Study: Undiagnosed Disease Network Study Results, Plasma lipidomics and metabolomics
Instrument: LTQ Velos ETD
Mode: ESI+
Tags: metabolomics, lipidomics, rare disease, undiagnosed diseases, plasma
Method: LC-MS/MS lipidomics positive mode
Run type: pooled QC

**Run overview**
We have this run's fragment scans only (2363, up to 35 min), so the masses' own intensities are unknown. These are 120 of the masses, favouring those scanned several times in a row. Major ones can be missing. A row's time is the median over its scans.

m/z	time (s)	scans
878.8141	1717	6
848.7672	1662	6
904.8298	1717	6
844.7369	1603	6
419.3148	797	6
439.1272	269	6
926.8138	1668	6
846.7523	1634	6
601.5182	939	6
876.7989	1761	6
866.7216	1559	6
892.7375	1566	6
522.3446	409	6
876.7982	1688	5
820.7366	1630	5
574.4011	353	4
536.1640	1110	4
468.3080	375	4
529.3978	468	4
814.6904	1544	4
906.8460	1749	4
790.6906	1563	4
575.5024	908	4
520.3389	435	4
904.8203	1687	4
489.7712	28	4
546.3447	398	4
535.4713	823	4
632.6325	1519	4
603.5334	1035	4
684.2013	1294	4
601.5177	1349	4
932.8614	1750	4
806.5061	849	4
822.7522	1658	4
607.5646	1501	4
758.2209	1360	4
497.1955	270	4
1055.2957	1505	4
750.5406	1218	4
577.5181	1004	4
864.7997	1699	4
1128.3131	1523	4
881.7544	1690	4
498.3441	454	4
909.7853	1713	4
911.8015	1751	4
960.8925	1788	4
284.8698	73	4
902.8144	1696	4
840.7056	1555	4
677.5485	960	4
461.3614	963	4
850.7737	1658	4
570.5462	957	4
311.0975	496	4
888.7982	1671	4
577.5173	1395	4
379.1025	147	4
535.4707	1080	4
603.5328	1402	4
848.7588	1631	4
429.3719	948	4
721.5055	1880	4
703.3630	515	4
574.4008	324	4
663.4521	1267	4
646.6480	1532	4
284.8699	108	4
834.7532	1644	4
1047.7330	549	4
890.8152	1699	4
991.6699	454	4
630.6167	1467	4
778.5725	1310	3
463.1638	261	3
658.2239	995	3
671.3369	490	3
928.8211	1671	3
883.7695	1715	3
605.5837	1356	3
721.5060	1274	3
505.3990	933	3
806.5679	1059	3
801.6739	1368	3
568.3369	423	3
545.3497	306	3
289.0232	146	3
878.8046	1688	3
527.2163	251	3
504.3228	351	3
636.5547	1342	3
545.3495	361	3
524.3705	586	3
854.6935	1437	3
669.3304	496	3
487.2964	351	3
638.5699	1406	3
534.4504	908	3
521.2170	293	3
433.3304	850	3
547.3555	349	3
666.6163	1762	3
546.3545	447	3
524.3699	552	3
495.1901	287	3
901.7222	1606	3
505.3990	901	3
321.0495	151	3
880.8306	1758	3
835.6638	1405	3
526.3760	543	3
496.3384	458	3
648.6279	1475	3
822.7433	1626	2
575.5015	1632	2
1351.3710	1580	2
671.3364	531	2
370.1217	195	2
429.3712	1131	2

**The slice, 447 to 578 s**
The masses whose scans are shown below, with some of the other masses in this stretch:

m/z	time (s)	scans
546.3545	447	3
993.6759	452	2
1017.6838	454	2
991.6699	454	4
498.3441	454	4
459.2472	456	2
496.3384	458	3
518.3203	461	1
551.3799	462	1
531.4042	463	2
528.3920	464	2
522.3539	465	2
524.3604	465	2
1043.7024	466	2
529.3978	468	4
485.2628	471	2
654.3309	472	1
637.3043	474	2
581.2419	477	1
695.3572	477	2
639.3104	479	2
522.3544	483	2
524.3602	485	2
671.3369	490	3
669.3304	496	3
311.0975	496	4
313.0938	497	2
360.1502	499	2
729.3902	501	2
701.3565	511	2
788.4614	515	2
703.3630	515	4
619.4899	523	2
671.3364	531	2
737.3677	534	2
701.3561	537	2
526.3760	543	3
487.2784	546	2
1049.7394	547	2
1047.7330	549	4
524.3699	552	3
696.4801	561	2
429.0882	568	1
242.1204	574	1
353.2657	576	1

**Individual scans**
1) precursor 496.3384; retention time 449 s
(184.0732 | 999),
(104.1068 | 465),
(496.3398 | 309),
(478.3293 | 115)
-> Level 3: LPC 16:0 | C24H50NO7P | [M+H]+.
Fragment ions:
  496.3398: C24H51NO7P+ precursor
  478.3293: C24H49NO6P+ (H2O lost)
  184.0732: C5H15NO4P+
  104.1068: C5H14NO+

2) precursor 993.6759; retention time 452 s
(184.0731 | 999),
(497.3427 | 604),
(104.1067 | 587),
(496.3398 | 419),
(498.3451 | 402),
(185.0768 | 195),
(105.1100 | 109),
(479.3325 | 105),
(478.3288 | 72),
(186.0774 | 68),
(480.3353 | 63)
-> Tentative composition C48H101N2O14P2+. What was isolated is the M+2 isotope of that ion.

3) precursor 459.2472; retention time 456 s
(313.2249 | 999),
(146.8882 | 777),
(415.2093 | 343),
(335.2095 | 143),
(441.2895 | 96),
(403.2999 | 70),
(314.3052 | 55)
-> Tentative composition C21H41NaO7P+. A better scan would help confirm this.

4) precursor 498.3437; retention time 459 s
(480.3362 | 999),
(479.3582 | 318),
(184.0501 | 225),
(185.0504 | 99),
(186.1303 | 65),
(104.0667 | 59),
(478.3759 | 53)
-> Tentative composition C27H48NO7+. A better scan would help confirm this.

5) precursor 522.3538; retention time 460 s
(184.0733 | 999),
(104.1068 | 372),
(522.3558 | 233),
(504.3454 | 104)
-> [M+H]+ of LPC 18:1, C26H52NO7P (rule-based lipid annotation).
Fragment ions:
  522.3558: C26H53NO7P+ precursor
  504.3454: C26H51NO6P+ (H2O lost)
  184.0733: C5H15NO4P+
  104.1068: C5H14NO+

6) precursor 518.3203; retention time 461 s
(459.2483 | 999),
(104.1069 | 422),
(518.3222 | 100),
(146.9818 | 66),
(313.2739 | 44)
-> Comes out with scan 1, and together they fit one molecule, C24H50NO7P, as [M+H]+ there and [M+Na]+ here. Probably LPC 16:0, C24H50NO7P, as [M+Na]+.
Fragment ions:
  518.3222: C24H50NNaO7P+ precursor
  459.2483: C21H41NaO7P+ (C3H9N lost)
  313.2739: C19H37O3+
  146.9818: C2H5NaO4P+
  104.1069: C5H14NO+

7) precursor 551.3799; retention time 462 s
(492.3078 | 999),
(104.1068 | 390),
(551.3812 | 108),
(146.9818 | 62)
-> Precursor loses C3H9N to 492.3078. By mass alone: 104.1068 C5H14NO+. Possible markers: 104.1068 (choline).

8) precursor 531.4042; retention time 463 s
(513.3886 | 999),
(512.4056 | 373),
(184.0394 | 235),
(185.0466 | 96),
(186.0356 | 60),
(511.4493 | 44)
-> Tentative composition C33H55O5+. A better scan would help confirm this.

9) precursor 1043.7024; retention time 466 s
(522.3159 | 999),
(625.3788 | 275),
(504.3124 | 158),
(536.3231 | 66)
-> Appears at about the same time as scan 5, and the two masses fit one molecule, C26H52NO7P, as [M+H]+ there and [2M+H]+ here. That would make the ion C52H105N2O14P2+.

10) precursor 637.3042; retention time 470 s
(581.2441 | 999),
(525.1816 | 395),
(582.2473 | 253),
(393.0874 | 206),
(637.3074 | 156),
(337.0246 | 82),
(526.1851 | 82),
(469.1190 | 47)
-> Tentative composition C33H51O8P2+.
Ranked candidates for C33H50O8P2 [M+H]+:
  CC(C)(C)c1ccc(OP2(=O)OCC3(CO2)COP(=O)(Oc2ccc(C(C)(C)C)cc2C(C)(C)C)OC3)c(C(C)(C)C)c1 0.47
  not listed 0.53
Fragment ions:
  637.3074: C33H51O8P2+ precursor
  581.2441: C29H43O8P2+ (C4H8 lost)
  525.1816: C25H35O8P2+ (C8H16 lost)
  469.1190: C21H27O8P2+ (C12H24 lost)
  393.0874: C15H23O8P2+

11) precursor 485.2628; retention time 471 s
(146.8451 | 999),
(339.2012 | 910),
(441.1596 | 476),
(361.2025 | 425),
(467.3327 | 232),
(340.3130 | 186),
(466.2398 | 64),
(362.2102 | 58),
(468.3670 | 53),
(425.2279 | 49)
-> The ion is C23H43NaO7P+. A better scan would help confirm this.

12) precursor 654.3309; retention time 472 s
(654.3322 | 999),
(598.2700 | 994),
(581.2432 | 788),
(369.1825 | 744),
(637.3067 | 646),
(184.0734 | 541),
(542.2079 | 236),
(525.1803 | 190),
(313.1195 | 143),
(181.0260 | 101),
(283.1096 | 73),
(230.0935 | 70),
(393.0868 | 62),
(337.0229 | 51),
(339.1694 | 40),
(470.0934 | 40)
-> Tentative composition C33H54NO8P2+. A better scan would help confirm this.
Fragment ions:
  654.3322: C33H54NO8P2+ precursor
  637.3067: C33H51O8P2+ (NH3 lost)
  598.2700: C29H46NO8P2+ (C4H8 lost)
  581.2432: C29H43O8P2+ (C4H11N lost)
  542.2079: C25H38NO8P2+ (C8H16 lost)
  525.1803: C25H35O8P2+ (C8H19N lost)
  393.0868: C15H23O8P2+
  369.1825: C19H30O5P+
  337.0229: C11H15O8P2+
  313.1195: C15H22O5P+
  283.1096: C14H20O4P+
  230.0935: C10H17NO3P+
  184.0734: C5H15NO4P+
  181.0260: C5H10O5P+

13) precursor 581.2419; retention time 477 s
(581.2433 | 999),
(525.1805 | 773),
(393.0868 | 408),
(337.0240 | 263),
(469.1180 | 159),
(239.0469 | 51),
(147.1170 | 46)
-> Precursor loses C4H8 to 525.1805. By mass alone: 147.1170 C11H15+.

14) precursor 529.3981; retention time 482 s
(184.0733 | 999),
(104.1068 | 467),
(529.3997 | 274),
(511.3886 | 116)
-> Precursor loses H2O to 511.3886. Candidate ion formulas, none certain: C32H53N2O4+ 0.76; C25H58N2O7P+ 0.21. The first would be C32H52N2O4 as [M+H]+. Assuming C32H53N2O4+: assigned ions: 511.3886 C32H51N2O3+, 104.1068 C5H14NO+.

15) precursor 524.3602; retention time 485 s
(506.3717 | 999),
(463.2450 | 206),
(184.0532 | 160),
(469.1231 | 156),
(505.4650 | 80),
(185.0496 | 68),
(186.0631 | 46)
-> Tentative composition C26H53NO7P+. What was isolated is the M+2 isotope of that ion.

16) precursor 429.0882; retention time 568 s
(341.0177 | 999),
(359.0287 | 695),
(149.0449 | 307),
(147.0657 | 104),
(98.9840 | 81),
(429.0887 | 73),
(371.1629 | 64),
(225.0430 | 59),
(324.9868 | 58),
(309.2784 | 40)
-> Likely siloxane background ion.

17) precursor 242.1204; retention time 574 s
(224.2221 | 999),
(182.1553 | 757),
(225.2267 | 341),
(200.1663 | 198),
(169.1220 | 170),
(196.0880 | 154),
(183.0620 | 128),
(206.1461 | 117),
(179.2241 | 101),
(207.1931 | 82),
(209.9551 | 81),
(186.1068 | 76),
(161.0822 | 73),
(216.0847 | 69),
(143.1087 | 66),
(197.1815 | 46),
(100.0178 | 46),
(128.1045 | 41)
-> Tentative composition C12H20NO2S+. A better scan would help confirm this. Some main peaks are unassigned, so the spectrum may be mixed.

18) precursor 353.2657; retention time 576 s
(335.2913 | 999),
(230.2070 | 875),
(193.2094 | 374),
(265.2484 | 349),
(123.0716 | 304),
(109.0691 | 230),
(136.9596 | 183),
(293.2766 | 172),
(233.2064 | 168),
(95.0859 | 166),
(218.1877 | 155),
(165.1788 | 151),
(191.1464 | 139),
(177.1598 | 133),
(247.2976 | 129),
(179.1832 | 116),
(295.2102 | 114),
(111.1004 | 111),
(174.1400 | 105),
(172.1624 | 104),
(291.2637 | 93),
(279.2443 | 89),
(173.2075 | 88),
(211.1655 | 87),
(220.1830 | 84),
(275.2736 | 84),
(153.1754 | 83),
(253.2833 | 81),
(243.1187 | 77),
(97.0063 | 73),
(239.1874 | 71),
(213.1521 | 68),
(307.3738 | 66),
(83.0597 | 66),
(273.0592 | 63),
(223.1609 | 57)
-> By mass alone: 95.0859 C7H11+, 83.0597 C4H7N2+.

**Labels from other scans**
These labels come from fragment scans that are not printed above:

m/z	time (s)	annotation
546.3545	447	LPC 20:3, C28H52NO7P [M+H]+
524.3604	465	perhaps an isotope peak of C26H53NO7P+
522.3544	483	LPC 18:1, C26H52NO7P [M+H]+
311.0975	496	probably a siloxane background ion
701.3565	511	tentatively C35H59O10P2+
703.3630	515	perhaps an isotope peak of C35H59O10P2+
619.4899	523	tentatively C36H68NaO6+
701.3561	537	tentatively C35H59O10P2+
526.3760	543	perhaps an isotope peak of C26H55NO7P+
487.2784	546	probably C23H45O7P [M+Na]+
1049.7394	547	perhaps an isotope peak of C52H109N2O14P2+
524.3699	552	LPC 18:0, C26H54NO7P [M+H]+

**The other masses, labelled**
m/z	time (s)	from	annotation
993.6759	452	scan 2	perhaps an isotope peak of C48H101N2O14P2+
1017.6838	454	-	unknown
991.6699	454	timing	probably [2M+H]+ of the molecule that gives 496.3384 (LPC 16:0)
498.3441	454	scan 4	tentatively C27H48NO7+
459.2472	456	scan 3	tentatively C21H41NaO7P+
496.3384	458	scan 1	LPC 16:0, C24H50NO7P [M+H]+
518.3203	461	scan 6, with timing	probably [M+Na]+ of the molecule that gives 496.3384 (LPC 16:0)
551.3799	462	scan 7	unknown
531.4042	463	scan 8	tentatively C33H55O5+
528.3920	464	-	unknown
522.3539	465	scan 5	LPC 18:1, C26H52NO7P [M+H]+
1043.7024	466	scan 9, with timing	probably [2M+H]+ of the molecule that gives 522.3539 (LPC 18:1)
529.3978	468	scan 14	unknown
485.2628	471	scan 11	probably C23H43NaO7P+
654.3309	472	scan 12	tentatively C33H54NO8P2+
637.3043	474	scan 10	tentatively C33H51O8P2+
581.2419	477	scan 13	unknown
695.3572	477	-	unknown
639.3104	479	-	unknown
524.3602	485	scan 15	perhaps an isotope peak of C26H53NO7P+
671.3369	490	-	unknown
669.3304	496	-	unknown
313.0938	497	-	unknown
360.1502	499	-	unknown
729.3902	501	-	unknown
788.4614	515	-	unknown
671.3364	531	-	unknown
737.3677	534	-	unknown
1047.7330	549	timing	probably [2M+H]+ of the molecule that gives 524.3699 (LPC 18:0)
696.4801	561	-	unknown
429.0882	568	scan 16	probably a siloxane background ion
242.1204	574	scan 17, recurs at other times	tentatively C12H20NO2S+ (the spectrum may be mixed) (perhaps background, or a peak's tail)
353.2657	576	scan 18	unknown

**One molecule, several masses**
- At 458 s, 3 masses probably come from one molecule, LPC 16:0 (C24H50NO7P): 496.3384 [M+H]+, 518.3203 [M+Na]+ and 991.6699 [2M+H]+.
- At 465 s, 2 masses probably come from one molecule, LPC 18:1 (C26H52NO7P): 522.3539 [M+H]+ and 1043.7024 [2M+H]+.
- At 552 s, 2 masses probably come from one molecule, LPC 18:0 (C26H54NO7P): 524.3699 [M+H]+ and 1047.7330 [2M+H]+.